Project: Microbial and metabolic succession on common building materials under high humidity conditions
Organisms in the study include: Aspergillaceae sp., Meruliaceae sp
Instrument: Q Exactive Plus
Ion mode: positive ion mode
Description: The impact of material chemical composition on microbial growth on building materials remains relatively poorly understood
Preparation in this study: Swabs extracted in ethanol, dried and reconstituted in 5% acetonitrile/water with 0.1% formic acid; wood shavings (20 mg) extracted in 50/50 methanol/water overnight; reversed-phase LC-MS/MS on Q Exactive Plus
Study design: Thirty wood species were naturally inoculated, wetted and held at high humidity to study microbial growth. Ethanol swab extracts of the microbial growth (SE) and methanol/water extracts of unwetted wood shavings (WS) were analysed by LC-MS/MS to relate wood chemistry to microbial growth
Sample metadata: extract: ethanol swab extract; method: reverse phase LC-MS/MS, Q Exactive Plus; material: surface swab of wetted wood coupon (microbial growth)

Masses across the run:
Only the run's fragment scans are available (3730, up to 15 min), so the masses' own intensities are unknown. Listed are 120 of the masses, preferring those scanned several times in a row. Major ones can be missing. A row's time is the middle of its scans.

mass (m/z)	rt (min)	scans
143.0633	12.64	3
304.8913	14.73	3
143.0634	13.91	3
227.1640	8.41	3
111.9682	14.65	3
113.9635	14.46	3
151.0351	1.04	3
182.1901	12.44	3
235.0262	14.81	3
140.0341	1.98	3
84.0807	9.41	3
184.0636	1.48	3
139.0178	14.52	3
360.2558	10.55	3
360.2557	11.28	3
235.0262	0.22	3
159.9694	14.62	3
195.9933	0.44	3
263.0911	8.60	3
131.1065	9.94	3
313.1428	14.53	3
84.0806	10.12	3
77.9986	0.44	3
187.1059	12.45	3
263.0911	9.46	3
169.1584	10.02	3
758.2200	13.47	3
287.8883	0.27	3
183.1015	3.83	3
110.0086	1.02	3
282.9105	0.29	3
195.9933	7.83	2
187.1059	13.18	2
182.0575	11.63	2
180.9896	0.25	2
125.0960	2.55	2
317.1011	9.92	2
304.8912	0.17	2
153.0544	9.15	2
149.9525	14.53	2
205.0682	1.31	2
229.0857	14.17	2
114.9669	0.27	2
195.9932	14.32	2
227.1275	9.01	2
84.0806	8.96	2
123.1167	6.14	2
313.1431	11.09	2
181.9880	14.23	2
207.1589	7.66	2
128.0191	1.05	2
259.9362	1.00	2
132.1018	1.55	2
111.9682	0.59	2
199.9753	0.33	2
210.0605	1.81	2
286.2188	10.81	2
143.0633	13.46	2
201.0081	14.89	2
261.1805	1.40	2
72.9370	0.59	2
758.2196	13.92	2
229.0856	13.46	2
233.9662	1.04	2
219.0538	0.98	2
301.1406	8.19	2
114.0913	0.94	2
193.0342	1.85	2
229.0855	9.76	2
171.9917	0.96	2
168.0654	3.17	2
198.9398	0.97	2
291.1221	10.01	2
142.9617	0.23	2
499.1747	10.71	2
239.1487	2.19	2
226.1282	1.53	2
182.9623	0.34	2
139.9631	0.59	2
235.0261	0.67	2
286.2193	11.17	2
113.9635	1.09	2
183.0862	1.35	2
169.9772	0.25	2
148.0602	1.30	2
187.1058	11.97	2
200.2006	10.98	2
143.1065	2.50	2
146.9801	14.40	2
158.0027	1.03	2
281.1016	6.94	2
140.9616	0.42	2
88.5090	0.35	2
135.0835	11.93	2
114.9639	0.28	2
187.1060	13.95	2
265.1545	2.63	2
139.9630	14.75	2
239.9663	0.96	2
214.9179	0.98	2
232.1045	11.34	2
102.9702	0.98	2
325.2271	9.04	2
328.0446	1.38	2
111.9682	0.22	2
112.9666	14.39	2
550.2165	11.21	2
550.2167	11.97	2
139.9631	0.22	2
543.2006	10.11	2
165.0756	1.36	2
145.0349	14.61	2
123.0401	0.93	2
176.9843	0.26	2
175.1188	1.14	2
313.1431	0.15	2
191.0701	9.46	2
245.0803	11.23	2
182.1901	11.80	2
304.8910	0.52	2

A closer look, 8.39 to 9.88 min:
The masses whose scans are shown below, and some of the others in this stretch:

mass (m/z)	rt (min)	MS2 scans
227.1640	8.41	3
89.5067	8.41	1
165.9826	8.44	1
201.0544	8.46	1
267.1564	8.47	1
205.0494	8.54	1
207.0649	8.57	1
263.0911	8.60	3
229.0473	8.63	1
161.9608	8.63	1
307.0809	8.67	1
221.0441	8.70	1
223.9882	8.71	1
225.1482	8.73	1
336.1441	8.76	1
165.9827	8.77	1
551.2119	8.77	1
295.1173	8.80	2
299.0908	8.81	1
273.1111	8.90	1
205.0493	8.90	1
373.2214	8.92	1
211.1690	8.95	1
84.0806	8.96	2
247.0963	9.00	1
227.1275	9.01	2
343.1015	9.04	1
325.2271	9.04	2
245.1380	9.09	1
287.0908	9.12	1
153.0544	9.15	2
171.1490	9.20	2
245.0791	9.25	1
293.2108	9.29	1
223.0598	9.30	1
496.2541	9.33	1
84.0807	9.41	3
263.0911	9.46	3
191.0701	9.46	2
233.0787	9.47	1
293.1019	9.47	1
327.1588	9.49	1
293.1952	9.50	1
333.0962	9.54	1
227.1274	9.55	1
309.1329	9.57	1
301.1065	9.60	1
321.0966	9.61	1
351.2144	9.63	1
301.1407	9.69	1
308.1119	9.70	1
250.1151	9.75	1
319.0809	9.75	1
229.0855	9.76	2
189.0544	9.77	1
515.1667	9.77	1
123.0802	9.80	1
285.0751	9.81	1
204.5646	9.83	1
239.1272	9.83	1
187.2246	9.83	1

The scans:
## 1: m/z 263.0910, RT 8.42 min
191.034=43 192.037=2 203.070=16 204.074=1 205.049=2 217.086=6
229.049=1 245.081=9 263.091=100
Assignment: Ion C14H15O5+, likely [M+H]+ of C14H14O5; structure open.
Peak formulas, by exact mass: m/z 191.034 C10H7O4+ (C4H8O lost); m/z 203.070 C12H11O3+ (C2H4O2 lost); m/z 205.049 C11H9O4+ (C3H6O lost); m/z 217.086 C13H13O3+ (CH2O2 lost); m/z 245.081 C14H13O4+ (H2O lost); m/z 263.091 precursor
Chance of each structure for C14H14O5 [M+H]+: Khellactone, CC1(C)Oc2ccc3ccc(=O)oc3c2C(O)C1O: 0.26; Rutaretin, CC(C)(O)C1Cc2cc3ccc(=O)oc3c(O)c2O1: 0.11; CC1(C)Oc2ccc3c(=O)ccoc3c2C(O)C1O: 0.09; Smyrindiol, CC(C)(O)C1Oc2cc3oc(=O)ccc3cc2C1O: 0.05; CC1(C)Oc2cc3oc(=O)ccc3cc2C(O)C1O: 0.03; none of these: 0.46

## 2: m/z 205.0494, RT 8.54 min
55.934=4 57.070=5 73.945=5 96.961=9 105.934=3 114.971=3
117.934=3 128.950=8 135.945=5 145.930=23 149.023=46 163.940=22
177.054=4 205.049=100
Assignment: Ion formula probably C11H9O4+.

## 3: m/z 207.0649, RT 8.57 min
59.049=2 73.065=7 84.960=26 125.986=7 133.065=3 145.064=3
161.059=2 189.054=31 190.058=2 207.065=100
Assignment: The ion is C11H11O4+.

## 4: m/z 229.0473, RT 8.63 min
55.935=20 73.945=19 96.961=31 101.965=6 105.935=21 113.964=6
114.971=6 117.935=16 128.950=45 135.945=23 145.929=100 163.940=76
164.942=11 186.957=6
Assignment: The ion is C11H10NaO4+. This ion alone may not settle the call. Some main peaks are unassigned, so the spectrum may be mixed.

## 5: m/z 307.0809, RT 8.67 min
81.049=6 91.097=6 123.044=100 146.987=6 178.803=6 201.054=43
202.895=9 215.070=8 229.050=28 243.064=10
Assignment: The ion is C15H15O7+.
Peak formulas, by exact mass: m/z 123.044 C7H7O2+; m/z 201.054 C12H9O3+; m/z 215.070 C13H11O3+ (C2H4O4 lost); m/z 229.050 C13H9O4+ (C2H6O3 lost); m/z 243.064 C14H11O4+ (CH2O2 + H2O lost)

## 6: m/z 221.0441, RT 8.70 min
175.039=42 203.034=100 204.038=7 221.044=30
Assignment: Ion C11H9O5+, likely [M+H]+ of C11H8O5; structure open.
Peak formulas, by exact mass: m/z 175.039 C10H7O3+ (CH2O2 lost); m/z 203.034 C11H7O4+ (H2O lost); m/z 221.044 precursor
Chance of each structure for C11H8O5 [M+H]+: Purpurogallin, O=c1cccc2cc(O)c(O)c(O)c2c1O: 0.16; none of these: 0.84

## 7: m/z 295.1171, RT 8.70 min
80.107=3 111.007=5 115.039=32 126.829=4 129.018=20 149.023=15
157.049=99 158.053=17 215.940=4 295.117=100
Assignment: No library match. Ranked ion formulas (unconfirmed): C15H19O6+ 0.88. If right, neutral C15H18O6, [M+H]+. If C15H19O6+: peaks explained: 157.049 C7H9O4+, 149.023 C8H5O3+, 129.018 C5H5O4+, 115.039 C5H7O3+, 111.007 C5H3O3+.

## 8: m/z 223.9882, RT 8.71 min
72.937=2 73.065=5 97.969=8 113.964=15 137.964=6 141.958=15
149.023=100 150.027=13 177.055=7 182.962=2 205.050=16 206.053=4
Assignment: Likely inorganic or metal-containing ion.

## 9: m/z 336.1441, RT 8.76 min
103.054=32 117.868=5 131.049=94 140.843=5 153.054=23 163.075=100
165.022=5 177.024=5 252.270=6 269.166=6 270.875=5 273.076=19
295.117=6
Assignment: Ion formula probably C17H22NO6+.
Peak formulas, by exact mass: m/z 103.054 C8H7+; m/z 131.049 C9H7O+; m/z 153.054 C8H9O3+; m/z 163.075 C10H11O2+; m/z 273.076 C15H13O5+; m/z 295.117 C15H19O6+ (C2H3N lost)

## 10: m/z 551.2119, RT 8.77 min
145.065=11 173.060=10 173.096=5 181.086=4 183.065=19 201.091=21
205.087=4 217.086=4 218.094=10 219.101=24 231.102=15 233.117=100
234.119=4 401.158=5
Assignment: The ion is C27H35O12+.
Peak formulas, by exact mass: m/z 145.065 C10H9O+; m/z 173.060 C11H9O2+; m/z 173.096 C12H13O+; m/z 183.065 C9H11O4+; m/z 201.091 C13H13O2+; m/z 219.101 C13H15O3+; m/z 231.102 C14H15O3+; m/z 233.117 C14H17O3+; m/z 401.158 C22H25O7+

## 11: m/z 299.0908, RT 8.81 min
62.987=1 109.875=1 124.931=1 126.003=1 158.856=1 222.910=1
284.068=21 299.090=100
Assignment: Ion C17H15O5+, likely [M+H]+ of C17H14O5; structure open.
Peak formulas, by exact mass: m/z 284.068 C16H12O5+•; m/z 299.090 precursor
Chance of each structure for C17H14O5 [M+H]+: Afrormosin, COc1ccc(-c2coc3cc(O)c(OC)cc3c2=O)cc1: 0.19; Alfalone, COc1ccc(-c2coc3cc(OC)c(O)cc3c2=O)cc1: 0.05; COc1ccc(-c2coc3cc(OC)cc(O)c3c2=O)cc1: 0.05; Apigenin dimethyl ether, COc1ccc(-c2cc(=O)c3c(O)cc(OC)cc3o2)cc1: 0.04; 7-hydroxy-5-methoxy-2-(4-methoxyphenyl)-4H-chromen-4-one, COc1ccc(-c2cc(=O)c3c(OC)cc(O)cc3o2)cc1: 0.03; none of these: 0.64

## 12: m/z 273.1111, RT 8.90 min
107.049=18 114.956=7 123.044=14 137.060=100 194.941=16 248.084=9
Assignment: The ion is C16H17O4+.
Peak formulas, by exact mass: m/z 107.049 C7H7O+; m/z 123.044 C7H7O2+; m/z 137.060 C8H9O2+

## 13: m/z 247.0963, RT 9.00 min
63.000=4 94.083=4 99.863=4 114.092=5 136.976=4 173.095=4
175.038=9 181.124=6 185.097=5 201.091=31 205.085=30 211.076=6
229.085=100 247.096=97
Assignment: The ion is C14H15O4+.
Peak formulas, by exact mass: m/z 173.095 C12H13O+ (C2H2O3 lost); m/z 175.038 C10H7O3+ (C4H8O lost); m/z 201.091 C13H13O2+ (CH2O2 lost); m/z 205.085 C12H13O3+ (C2H2O lost); m/z 211.076 C14H11O2+ (2 H2O lost); m/z 229.085 C14H13O3+ (H2O lost); m/z 247.096 precursor

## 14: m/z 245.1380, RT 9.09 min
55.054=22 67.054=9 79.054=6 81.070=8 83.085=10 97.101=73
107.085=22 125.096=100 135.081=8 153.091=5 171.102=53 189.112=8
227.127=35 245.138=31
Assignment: The ion is C12H21O5+.
Peak formulas, by exact mass: m/z 55.054 C4H7+; m/z 67.054 C5H7+; m/z 79.054 C6H7+; m/z 81.070 C6H9+; m/z 83.085 C6H11+; m/z 97.101 C7H13+; m/z 107.085 C8H11+; m/z 125.096 C8H13O+; m/z 135.081 C9H11O+; m/z 153.091 C9H13O2+ (C3H8O3 lost); m/z 171.102 C9H15O3+ (C3H6O2 lost); m/z 189.112 C9H17O4+ (C3H4O lost); m/z 227.127 C12H19O4+ (H2O lost); m/z 245.138 precursor

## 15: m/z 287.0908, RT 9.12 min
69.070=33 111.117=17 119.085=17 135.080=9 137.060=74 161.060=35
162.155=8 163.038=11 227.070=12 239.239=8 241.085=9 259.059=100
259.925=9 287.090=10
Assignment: Ion formula probably C16H15O5+.
Peak formulas, by exact mass: m/z 69.070 C5H9+; m/z 119.085 C9H11+; m/z 135.080 C9H11O+; m/z 137.060 C8H9O2+; m/z 161.060 C10H9O2+; m/z 163.038 C9H7O3+; m/z 227.070 C14H11O3+ (C2H4O2 lost); m/z 241.085 C15H13O3+ (CH2O2 lost); m/z 259.059 C14H11O5+ (C2H4 lost); m/z 287.090 precursor
Chance of each structure: Vestitone, COc1ccc(C2COc3cc(O)ccc3C2=O)c(O)c1 as [M+H]+: 0.08; Symplocosidin, COc1cc(C2Oc3cc(O)cc(O)c3CC2O)ccc1O as [M+H-H2O]+: 0.05; none of these: 0.87

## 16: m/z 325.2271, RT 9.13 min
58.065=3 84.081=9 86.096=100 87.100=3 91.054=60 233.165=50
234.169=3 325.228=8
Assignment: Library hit: Denatonium; C21H29N2O; [M]+; CC[N+](CC)(CC(=O)Nc1c(C)cccc1C)Cc1ccccc1. Stereochemistry is not determined. Belongs to Carboxylic acids and derivatives.
Peak formulas, by exact mass: m/z 58.065 C3H8N+; m/z 84.081 C5H10N+; m/z 86.096 C5H12N+; m/z 91.054 C7H7+ benzyl/tropylium; m/z 233.165 C14H21N2O+ (C7H8 lost); m/z 325.228 precursor

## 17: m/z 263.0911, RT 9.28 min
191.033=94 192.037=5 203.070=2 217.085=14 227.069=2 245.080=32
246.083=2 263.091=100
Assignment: Ion C14H15O5+, likely [M+H]+ of C14H14O5; structure open.
Peak formulas, by exact mass: m/z 191.033 C10H7O4+ (C4H8O lost); m/z 217.085 C13H13O3+ (CH2O2 lost); m/z 245.080 C14H13O4+ (H2O lost); m/z 263.091 precursor
Chance of each structure for C14H14O5 [M+H]+: Khellactone, CC1(C)Oc2ccc3ccc(=O)oc3c2C(O)C1O: 0.26; Rutaretin, CC(C)(O)C1Cc2cc3ccc(=O)oc3c(O)c2O1: 0.11; CC1(C)Oc2ccc3c(=O)ccoc3c2C(O)C1O: 0.09; Smyrindiol, CC(C)(O)C1Oc2cc3oc(=O)ccc3cc2C1O: 0.05; CC1(C)Oc2cc3oc(=O)ccc3cc2C(O)C1O: 0.03; none of these: 0.46

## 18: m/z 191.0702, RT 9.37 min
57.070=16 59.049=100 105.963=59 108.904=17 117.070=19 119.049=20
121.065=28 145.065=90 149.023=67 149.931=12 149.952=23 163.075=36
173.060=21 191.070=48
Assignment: The ion is C11H11O3+.
Peak formulas, by exact mass: m/z 59.049 C3H7O+; m/z 117.070 C9H9+ (C2H2O3 lost); m/z 119.049 C8H7O+ (C3H4O2 lost); m/z 121.065 C8H9O+ (C3H2O2 lost); m/z 145.065 C10H9O+ (CH2O2 lost); m/z 149.023 C8H5O3+ (C3H6 lost); m/z 163.075 C10H11O2+ (CO lost); m/z 173.060 C11H9O2+ (H2O lost); m/z 191.070 precursor

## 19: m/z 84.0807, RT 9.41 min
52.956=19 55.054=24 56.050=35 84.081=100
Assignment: Ion C5H10N+, likely [M+H]+ of C5H9N; structure open.
Peak formulas, by exact mass: m/z 55.054 C4H7+ (CH3N lost); m/z 56.050 C3H6N+ (C2H4 lost); m/z 84.081 precursor
Chance of each structure for C5H9N [M+H]+: 2-methyl-1-azabicyclo[1.1.1]pentane, CC1C2CN1C2: 0.28; 1,2,3,6-Tetrahydropyridine, C1=CCNCC1: 0.10; 2-Methylbutyronitrile, CCC(C)C#N: 0.07; none of these: 0.55

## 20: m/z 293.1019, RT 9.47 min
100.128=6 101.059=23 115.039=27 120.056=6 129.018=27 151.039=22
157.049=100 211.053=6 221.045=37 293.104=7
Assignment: Ion formula probably C15H17O6+. This ion alone may not settle the call.
Peak formulas, by exact mass: m/z 101.059 C5H9O2+; m/z 115.039 C5H7O3+; m/z 129.018 C5H5O4+; m/z 151.039 C8H7O3+; m/z 157.049 C7H9O4+; m/z 221.045 C11H9O5+ (C4H8O lost); m/z 293.104 precursor

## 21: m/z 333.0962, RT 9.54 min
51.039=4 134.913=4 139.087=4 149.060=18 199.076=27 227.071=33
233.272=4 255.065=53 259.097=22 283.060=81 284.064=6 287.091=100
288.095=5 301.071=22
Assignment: Ion C17H17O7+, likely [M+H]+ of C17H16O7; structure open.
Peak formulas, by exact mass: m/z 149.060 C9H9O2+; m/z 199.076 C13H11O2+; m/z 227.071 C14H11O3+; m/z 255.065 C15H11O4+ (C2H6O3 lost); m/z 259.097 C15H15O4+ (C2H2O3 lost); m/z 283.060 C16H11O5+; m/z 287.091 C16H15O5+ (CH2O2 lost); m/z 301.071 C16H13O6+ (CH4O lost)

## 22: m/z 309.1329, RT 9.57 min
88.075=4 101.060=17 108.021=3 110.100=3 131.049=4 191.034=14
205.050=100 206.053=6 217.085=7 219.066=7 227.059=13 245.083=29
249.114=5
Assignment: Ion C16H21O6+, likely [M+H]+ of C16H20O6; structure open. Class: Coumarins and derivatives.
Peak formulas, by exact mass: m/z 101.060 C5H9O2+; m/z 191.034 C10H7O4+; m/z 205.050 C11H9O4+; m/z 217.085 C13H13O3+ (C3H8O3 lost)
Chance of each structure for C16H20O6 [M+H]+: Toddalolactone, COc1cc2oc(=O)ccc2c(OC)c1CC(O)C(C)(C)O: 0.16; none of these: 0.84

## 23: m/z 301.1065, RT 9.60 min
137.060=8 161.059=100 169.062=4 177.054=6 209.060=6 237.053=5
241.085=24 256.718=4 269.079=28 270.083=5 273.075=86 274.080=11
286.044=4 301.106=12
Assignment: The ion is C17H17O5+.
Peak formulas, by exact mass: m/z 137.060 C8H9O2+; m/z 161.059 C10H9O2+; m/z 177.054 C10H9O3+; m/z 209.060 C14H9O2+ (C3H8O3 lost); m/z 237.053 C15H9O3+; m/z 241.085 C15H13O3+ (C2H4O2 lost); m/z 273.075 C15H13O5+ (C2H4 lost); m/z 301.106 precursor

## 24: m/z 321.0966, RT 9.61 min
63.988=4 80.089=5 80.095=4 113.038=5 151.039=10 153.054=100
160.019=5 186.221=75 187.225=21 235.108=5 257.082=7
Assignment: Ion C16H17O7+, likely [M+H]+ of C16H16O7; structure open.
Peak formulas, by exact mass: m/z 113.038 C9H5+; m/z 151.039 C8H7O3+; m/z 153.054 C8H9O3+; m/z 257.082 C15H13O4+ (CH2O2 + H2O lost)
Chance of each structure for C16H16O7 [M+H]+: 4'-Methyl-epigallocatechin, COc1c(O)cc(C2Oc3cc(O)cc(O)c3CC2O)cc1O: 0.49; COc1cc(C2Oc3cc(O)cc(O)c3CC2O)cc(O)c1O: 0.09; none of these: 0.42

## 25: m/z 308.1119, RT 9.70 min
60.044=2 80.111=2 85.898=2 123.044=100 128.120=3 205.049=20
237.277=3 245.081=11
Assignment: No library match. Ranked ion formulas (unconfirmed): C15H18NO6+ 0.80. If right, neutral C15H17NO6, [M+H]+. If C15H18NO6+: fragments: 245.081 C14H13O4+, 205.049 C11H9O4+, 123.044 C7H7O2+.

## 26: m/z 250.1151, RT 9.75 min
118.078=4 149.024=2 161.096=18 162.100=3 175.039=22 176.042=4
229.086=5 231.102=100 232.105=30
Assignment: Ion formula probably C14H17O4+. The selected precursor is its M+1 isotope peak.

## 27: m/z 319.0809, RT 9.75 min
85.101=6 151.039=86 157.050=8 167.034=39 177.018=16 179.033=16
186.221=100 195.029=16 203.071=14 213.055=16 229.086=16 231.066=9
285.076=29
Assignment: Ion formula probably C16H15O7+.
Peak formulas, by exact mass: m/z 151.039 C8H7O3+; m/z 157.050 C7H9O4+; m/z 167.034 C8H7O4+; m/z 177.018 C9H5O4+; m/z 179.033 C9H7O4+; m/z 195.029 C9H7O5+; m/z 203.071 C12H11O3+; m/z 213.055 C13H9O3+; m/z 229.086 C14H13O3+ (C2H2O4 lost); m/z 231.066 C13H11O4+ (C3H4O3 lost)
Chance of each structure for C16H14O7 [M+H]+: SEK-4b, Cc1cc(O)cc2c1C(=O)CC(O)(Cc1cc(O)cc(=O)o1)O2: 0.13; Demethylsulochrin, COc1cc(O)cc(C(=O)O)c1C(=O)c1c(O)cc(C)cc1O: 0.05; COc1cc(C(=O)Cc2cccc(O)c2C(=O)O)cc(O)c1O: 0.04; Octoketide 4b, Cc1cc(O)cc2c1C(=O)CC(O)(Cc1cc(=O)cc(O)o1)O2: 0.03; none of these: 0.75

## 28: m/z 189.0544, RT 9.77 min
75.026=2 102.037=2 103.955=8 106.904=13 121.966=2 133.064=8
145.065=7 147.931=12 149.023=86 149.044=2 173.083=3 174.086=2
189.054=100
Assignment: Ion C11H9O3+, likely [M+H]+ of C11H8O3; structure open.
Peak formulas, by exact mass: m/z 133.064 C9H9O+ (C2O2 lost); m/z 145.065 C10H9O+ (CO2 lost); m/z 149.023 C8H5O3+ (C3H4 lost); m/z 189.054 precursor
Chance of each structure for C11H8O3 [M+H]+: 1-methyl-3aH-furo[2,3-b][1]benzofuran-2-one, CC1=C2c3ccccc3OC2OC1=O: 0.04; 1-(1,3-benzodioxol-5-yl)but-2-yn-1-one, CC#CC(=O)c1ccc2c(c1)OCO2: 0.04; 4-but-2-ynoylbenzoic acid, CC#CC(=O)c1ccc(C(=O)O)cc1: 0.04; none of these: 0.88

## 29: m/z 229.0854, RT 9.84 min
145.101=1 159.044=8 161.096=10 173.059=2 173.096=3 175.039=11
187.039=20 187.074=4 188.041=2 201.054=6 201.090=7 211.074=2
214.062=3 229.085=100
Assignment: The ion is C14H13O3+.
Peak formulas, by exact mass: m/z 145.101 C11H13+ (C3O3 lost); m/z 159.044 C10H7O2+ (C4H6O lost); m/z 173.059 C11H9O2+ (C3H4O lost); m/z 173.096 C12H13O+ (C2O2 lost); m/z 175.039 C10H7O3+ (C4H6 lost); m/z 187.039 C11H7O3+ (C3H6 lost); m/z 201.054 C12H9O3+ (C2H4 lost); m/z 201.090 C13H13O2+ (CO lost); m/z 211.074 C14H11O2+ (H2O lost); m/z 214.062 C13H10O3+•; m/z 229.085 precursor

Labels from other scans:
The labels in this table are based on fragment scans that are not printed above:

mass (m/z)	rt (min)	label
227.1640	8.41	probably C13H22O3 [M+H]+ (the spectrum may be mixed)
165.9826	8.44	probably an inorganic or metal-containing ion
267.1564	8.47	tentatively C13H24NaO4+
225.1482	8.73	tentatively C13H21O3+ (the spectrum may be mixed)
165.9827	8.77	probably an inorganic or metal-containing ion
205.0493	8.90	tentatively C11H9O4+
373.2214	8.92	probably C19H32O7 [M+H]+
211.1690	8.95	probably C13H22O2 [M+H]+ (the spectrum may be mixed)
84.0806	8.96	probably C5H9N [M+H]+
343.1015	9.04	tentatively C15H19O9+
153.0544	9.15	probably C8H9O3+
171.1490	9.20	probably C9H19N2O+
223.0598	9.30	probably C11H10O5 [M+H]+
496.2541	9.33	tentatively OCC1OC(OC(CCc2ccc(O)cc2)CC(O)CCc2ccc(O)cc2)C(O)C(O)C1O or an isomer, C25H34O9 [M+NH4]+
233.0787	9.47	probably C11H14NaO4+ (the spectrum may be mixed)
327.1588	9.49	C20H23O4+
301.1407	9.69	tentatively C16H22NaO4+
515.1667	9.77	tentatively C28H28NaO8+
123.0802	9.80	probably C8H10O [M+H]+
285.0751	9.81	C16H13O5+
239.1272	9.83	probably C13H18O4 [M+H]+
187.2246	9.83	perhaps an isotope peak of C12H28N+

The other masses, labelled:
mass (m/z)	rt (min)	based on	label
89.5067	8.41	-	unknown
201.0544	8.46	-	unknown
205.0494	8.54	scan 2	tentatively C11H9O4+
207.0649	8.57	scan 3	probably C11H11O4+
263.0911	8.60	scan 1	probably C14H14O5 [M+H]+
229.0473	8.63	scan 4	probably C11H10NaO4+ (the spectrum may be mixed)
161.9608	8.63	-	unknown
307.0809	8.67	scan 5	C15H15O7+
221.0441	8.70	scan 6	probably C11H8O5 [M+H]+
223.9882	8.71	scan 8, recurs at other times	probably an inorganic or metal-containing ion (perhaps background, or a peak's tail)
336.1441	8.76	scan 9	tentatively C17H22NO6+
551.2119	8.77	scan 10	C27H35O12+
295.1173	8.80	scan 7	unknown
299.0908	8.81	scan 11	probably C17H14O5 [M+H]+
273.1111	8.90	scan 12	C16H17O4+
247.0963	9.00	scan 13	C14H15O4+
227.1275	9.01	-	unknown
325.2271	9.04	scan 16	putatively Denatonium, C21H29N2O [M]+, usually a lab contaminant
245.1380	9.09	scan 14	C12H21O5+
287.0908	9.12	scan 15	tentatively C16H15O5+
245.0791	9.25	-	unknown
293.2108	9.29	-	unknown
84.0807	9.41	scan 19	probably C5H9N [M+H]+
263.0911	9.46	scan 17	probably C14H14O5 [M+H]+
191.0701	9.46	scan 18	C11H11O3+
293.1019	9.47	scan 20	tentatively C15H17O6+
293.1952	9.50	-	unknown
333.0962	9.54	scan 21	probably C17H16O7 [M+H]+
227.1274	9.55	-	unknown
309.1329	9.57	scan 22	probably C16H20O6 [M+H]+
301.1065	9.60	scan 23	C17H17O5+
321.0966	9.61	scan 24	probably C16H16O7 [M+H]+
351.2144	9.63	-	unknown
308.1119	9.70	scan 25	unknown
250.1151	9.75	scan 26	perhaps an isotope peak of C14H17O4+
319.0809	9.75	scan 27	tentatively C16H15O7+
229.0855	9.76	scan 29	C14H13O3+
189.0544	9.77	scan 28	probably C11H8O3 [M+H]+
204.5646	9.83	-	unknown